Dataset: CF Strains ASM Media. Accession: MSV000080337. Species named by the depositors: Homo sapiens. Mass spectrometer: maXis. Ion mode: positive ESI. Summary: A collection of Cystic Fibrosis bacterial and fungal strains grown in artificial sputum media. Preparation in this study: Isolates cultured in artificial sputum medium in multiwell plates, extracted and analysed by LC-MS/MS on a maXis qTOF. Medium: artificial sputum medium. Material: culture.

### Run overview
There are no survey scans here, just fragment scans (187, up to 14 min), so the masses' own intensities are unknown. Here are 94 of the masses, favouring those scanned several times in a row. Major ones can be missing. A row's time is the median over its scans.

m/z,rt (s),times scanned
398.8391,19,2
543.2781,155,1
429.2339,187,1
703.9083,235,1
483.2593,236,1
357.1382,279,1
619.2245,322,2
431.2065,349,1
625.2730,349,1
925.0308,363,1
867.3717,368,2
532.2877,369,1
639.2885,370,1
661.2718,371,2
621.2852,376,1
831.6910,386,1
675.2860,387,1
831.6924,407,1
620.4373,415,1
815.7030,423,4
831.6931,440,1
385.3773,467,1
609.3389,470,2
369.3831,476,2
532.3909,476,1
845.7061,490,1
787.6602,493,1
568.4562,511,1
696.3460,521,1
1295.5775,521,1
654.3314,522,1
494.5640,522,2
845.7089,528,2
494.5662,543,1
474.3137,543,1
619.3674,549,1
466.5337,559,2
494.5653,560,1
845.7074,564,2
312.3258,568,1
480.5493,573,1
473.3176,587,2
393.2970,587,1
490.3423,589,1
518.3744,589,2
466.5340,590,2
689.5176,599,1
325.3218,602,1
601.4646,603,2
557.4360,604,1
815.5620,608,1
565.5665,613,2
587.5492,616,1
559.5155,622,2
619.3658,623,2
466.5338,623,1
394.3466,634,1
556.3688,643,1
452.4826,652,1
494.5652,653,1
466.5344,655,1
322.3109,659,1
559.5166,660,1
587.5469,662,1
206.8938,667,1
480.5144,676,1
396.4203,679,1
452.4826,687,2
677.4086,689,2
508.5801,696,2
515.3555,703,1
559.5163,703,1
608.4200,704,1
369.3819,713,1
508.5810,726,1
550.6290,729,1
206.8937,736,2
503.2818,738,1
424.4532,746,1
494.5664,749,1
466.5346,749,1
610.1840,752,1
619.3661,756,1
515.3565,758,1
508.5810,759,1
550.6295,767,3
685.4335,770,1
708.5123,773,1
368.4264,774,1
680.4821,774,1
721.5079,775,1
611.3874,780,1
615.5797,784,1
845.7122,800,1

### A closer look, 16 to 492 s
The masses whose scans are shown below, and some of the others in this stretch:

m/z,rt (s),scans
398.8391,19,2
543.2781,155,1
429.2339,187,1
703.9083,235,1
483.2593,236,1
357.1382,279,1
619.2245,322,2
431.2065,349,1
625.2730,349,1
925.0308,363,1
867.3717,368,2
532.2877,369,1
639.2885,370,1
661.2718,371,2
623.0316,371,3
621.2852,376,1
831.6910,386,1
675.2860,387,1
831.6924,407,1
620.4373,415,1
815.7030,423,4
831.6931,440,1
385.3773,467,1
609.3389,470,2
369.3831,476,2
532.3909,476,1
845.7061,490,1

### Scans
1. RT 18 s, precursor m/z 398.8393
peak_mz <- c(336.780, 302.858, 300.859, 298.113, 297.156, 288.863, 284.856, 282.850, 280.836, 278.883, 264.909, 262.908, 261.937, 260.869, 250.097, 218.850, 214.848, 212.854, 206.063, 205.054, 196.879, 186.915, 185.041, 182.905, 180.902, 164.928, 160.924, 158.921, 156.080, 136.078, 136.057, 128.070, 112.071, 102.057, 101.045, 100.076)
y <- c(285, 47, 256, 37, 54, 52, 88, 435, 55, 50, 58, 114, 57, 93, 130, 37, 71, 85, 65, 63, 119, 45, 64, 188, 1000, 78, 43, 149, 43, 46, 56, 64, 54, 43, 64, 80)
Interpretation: Reads as inorganic or metal-containing ion. A better scan would help confirm this. Estimated probability 0.78.

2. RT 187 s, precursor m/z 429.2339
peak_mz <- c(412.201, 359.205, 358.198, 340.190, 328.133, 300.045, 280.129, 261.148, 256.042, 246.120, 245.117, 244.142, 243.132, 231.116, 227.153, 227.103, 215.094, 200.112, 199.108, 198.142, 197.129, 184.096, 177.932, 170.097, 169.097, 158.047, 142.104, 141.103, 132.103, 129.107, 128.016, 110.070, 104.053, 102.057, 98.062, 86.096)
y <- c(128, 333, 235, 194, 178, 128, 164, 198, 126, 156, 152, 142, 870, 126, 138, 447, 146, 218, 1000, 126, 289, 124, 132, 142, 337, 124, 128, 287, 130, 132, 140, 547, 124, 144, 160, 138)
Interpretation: Tentative composition C19H33N4O7+. Estimated probability 0.55.
Peaks: 86.096 C5H12N+; 110.070 C5H8N3+; 132.103 C6H14NO2+; 141.103 C7H13N2O+; 169.097 C8H13N2O2+; 170.097 C12H12N+; 184.096 C9H14NO3+; 197.129 C10H17N2O2+; 199.108 C9H15N2O3+; 227.103 C10H15N2O4+; 227.153 C15H19N2+; 261.148 C16H21O3+; 280.129 C13H18N3O4+; 358.198 C16H28N3O6+ (C3H5NO lost)

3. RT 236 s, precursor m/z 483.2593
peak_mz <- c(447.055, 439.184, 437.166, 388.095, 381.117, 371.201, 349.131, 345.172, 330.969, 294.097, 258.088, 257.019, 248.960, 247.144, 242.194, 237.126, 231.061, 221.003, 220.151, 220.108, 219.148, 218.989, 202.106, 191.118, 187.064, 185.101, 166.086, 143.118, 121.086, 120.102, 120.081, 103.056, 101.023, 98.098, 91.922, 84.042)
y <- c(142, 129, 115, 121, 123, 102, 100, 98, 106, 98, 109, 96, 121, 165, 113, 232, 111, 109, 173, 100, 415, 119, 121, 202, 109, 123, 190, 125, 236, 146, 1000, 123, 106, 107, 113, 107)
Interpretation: Small ions: 120.102 C5H14NO2+, 120.081 C8H10N+, 103.056 C8H7+, 101.023 C4H5O3+.

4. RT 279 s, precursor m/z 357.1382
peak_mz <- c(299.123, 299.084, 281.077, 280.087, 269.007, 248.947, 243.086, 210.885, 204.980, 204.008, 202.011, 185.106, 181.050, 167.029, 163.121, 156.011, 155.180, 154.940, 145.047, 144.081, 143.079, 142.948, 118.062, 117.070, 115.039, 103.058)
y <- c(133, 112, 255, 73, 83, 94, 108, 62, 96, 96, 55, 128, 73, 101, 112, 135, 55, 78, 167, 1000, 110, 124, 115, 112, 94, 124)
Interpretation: Small ions: 155.180 C11H23+, 144.081 C10H10N+, 117.070 C9H9+, 115.039 C5H7O3+.

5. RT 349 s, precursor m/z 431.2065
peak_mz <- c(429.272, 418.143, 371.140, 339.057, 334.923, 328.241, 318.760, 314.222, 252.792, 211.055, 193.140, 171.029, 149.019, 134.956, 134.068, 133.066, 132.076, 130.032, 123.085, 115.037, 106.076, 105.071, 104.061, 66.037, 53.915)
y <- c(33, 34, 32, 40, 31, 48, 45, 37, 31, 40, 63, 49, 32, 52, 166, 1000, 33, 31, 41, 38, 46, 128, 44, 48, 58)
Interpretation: Tentative composition C24H31O7+. Estimated probability 0.81.
Peaks: 105.071 C8H9+; 133.066 C9H9O+; 171.029 C7H7O5+

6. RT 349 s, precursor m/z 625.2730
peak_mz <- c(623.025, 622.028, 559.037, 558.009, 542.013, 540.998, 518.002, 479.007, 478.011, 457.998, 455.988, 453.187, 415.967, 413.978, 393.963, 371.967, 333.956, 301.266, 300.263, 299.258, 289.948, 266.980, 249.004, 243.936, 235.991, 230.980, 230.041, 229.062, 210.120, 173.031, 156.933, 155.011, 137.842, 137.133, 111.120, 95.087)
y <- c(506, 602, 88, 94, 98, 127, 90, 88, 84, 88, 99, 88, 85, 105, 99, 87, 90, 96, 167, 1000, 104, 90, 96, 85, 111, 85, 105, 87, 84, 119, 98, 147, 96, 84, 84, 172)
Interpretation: Tentative composition C24H51O14P2+. A better scan would help confirm this. Some main peaks are unassigned, so the spectrum may be mixed.

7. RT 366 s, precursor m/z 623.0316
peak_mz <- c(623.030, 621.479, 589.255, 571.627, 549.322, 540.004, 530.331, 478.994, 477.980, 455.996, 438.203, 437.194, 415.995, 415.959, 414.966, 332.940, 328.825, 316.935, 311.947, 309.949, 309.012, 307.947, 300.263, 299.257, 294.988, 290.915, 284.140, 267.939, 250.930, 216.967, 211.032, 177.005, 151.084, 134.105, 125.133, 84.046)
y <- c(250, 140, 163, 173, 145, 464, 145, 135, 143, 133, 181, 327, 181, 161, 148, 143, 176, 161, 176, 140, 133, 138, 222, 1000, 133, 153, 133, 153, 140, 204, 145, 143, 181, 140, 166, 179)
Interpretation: Small ions: 125.133 C9H17+, 84.046 C4H6NO+.

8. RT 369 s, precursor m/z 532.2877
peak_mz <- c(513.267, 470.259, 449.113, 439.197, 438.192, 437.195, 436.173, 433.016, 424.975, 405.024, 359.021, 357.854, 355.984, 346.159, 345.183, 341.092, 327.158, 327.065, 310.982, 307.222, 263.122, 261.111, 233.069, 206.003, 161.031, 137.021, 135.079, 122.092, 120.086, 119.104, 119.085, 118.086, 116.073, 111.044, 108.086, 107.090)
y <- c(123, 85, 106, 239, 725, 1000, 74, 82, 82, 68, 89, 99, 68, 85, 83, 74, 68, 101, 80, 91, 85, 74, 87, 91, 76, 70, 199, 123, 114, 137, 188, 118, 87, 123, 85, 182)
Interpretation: Small ions: 119.085 C9H11+, 118.086 C5H12NO2+.

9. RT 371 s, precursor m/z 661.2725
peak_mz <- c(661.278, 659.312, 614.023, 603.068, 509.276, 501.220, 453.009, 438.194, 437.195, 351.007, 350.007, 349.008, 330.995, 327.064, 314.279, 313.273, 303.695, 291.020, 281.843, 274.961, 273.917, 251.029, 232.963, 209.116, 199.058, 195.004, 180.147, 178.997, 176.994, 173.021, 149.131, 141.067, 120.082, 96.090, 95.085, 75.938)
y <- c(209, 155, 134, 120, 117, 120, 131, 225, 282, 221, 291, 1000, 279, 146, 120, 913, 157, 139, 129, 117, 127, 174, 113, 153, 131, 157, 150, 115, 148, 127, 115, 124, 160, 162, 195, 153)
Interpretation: Small ions: 120.082 C8H10N+, 95.085 C7H11+.

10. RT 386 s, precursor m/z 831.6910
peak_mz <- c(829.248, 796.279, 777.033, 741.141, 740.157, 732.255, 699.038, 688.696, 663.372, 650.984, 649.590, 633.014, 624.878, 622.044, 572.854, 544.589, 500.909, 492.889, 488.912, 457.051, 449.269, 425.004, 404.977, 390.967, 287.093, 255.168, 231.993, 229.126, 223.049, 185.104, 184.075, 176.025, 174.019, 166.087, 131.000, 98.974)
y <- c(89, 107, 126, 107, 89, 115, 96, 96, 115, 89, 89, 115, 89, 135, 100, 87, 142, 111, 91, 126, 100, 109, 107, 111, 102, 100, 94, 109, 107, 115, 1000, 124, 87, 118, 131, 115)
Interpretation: Tentative composition C47H96N2O7P+. A better scan would help confirm this.

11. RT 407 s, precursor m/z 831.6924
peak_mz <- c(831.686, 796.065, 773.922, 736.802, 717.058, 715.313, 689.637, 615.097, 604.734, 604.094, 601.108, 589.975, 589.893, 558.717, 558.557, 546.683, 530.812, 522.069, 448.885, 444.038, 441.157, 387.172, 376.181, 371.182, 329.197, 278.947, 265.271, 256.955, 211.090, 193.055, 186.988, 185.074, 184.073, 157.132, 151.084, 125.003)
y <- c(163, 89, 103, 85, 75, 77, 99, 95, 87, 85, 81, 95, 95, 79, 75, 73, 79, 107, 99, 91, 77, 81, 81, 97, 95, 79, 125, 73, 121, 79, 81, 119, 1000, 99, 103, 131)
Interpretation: Tentative composition C47H96N2O7P+. A better scan would help confirm this. Estimated probability 0.72.
Peaks: 184.073 C5H15NO4P+; 558.557 C38H72NO+; 831.686 C47H96N2O7P+ (precursor)

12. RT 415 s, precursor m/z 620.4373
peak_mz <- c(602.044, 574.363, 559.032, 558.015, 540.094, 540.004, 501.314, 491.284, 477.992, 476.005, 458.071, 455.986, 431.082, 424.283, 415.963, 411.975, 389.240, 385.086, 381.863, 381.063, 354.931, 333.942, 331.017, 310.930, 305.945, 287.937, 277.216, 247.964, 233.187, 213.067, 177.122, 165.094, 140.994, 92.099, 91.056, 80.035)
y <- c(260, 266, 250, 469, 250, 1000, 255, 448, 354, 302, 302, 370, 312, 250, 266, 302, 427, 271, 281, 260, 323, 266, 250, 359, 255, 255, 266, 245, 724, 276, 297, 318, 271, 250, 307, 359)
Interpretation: Tentative composition C32H62NO10+. A better scan would help confirm this. Some main peaks are unassigned, so the spectrum may be mixed.

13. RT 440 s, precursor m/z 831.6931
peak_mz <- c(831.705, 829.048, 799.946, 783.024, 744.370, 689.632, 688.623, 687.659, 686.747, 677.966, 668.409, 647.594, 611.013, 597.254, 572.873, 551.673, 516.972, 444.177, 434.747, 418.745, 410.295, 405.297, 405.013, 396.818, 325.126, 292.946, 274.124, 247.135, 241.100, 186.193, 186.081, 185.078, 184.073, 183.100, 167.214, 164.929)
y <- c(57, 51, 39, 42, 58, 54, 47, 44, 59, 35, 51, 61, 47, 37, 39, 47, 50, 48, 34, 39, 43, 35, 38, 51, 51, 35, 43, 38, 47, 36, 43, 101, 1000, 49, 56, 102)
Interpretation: Tentative composition C47H96N2O7P+. Estimated probability 0.74.
Peaks: 184.073 C5H15NO4P+; 688.623 C44H82NO4+

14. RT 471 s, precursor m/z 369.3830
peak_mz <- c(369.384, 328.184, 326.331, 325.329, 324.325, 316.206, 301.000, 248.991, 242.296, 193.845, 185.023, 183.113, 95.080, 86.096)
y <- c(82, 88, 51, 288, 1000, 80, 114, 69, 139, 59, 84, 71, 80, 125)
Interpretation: C23H49N2O+; most likely C23H48N2O as [M+H]+. No structure assigned. A better scan would help confirm this. Estimated probability 0.75.
Peaks: 86.096 C5H12N+; 324.325 C21H42NO+ (C2H7N lost); 369.384 C23H49N2O+ (precursor)
Structure candidates for C23H48N2O [M+H]+, most likely first: Stearamidopropyl dimethylamine, CCCCCCCCCCCCCCCCCC(=O)NCCCN(C)C: 0.31; N-[3-(dimethylamino)propyl]-16-methylheptadecanamide, CC(C)CCCCCCCCCCCCCCC(=O)NCCCN(C)C: 0.15; N-[1-(dimethylamino)propan-2-yl]octadecanamide, CCCCCCCCCCCCCCCCCC(=O)NC(C)CN(C)C: 0.04; not listed: 0.50

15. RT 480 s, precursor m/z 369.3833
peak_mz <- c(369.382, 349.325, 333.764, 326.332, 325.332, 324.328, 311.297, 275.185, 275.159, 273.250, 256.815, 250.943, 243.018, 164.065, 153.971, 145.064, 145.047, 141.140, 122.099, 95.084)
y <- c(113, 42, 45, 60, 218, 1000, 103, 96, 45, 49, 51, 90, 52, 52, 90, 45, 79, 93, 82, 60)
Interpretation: C23H49N2O+; most likely C23H48N2O as [M+H]+. No structure assigned. A better scan would help confirm this. Estimated probability 0.79.
Peaks: 324.328 C21H42NO+ (C2H7N lost); 369.382 C23H49N2O+ (precursor)
Structure candidates for C23H48N2O [M+H]+, most likely first: Stearamidopropyl dimethylamine, CCCCCCCCCCCCCCCCCC(=O)NCCCN(C)C: 0.22; N-[3-(dimethylamino)propyl]-16-methylheptadecanamide, CC(C)CCCCCCCCCCCCCCC(=O)NCCCN(C)C: 0.11; N-[1-(dimethylamino)propan-2-yl]octadecanamide, CCCCCCCCCCCCCCCCCC(=O)NC(C)CN(C)C: 0.03; N-[3-(ethylamino)propyl]octadecanamide, CCCCCCCCCCCCCCCCCC(=O)NCCCNCC: 0.03; not listed: 0.61

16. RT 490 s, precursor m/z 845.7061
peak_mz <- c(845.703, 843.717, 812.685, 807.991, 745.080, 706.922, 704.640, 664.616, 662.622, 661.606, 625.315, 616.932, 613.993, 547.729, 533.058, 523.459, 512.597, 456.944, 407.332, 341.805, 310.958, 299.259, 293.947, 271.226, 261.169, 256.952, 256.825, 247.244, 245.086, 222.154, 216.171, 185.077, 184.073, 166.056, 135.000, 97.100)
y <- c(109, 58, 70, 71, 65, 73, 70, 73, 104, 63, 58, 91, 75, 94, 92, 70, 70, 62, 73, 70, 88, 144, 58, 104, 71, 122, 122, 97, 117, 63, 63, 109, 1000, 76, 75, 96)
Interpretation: A weak lead: PC O-40:2, C48H94NO7P, [M+NH4]+. A better scan would help confirm this. Estimated probability 0.69.
Peaks: 97.100 C7H13+; 184.073 C5H15NO4P+; 247.244 C18H31+; 271.226 C16H31O3+; 523.459 C28H64N2O4P+; 845.703 C48H98N2O7P+ (precursor)

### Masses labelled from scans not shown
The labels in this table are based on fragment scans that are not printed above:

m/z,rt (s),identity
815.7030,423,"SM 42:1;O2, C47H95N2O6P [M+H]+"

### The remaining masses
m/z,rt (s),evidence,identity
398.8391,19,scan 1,probably an inorganic or metal-containing ion
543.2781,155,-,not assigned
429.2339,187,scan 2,tentatively C19H33N4O7+
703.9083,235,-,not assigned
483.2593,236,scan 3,not assigned
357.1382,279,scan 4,not assigned
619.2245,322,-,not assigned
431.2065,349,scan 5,tentatively C24H31O7+
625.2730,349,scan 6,tentatively C24H51O14P2+ (the spectrum may be mixed)
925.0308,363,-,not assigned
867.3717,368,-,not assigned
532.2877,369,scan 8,not assigned
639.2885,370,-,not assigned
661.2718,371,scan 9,not assigned
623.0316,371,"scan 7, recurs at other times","not assigned (perhaps background, or a peak's tail)"
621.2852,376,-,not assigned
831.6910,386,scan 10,tentatively C47H96N2O7P+
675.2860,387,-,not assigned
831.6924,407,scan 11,tentatively C47H96N2O7P+
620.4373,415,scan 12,tentatively C32H62NO10+ (the spectrum may be mixed)
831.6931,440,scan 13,tentatively C47H96N2O7P+
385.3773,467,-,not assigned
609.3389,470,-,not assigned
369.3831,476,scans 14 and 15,probably C23H48N2O [M+H]+
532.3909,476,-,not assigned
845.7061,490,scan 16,"tentatively PC O-40:2, C48H94NO7P [M+NH4]+"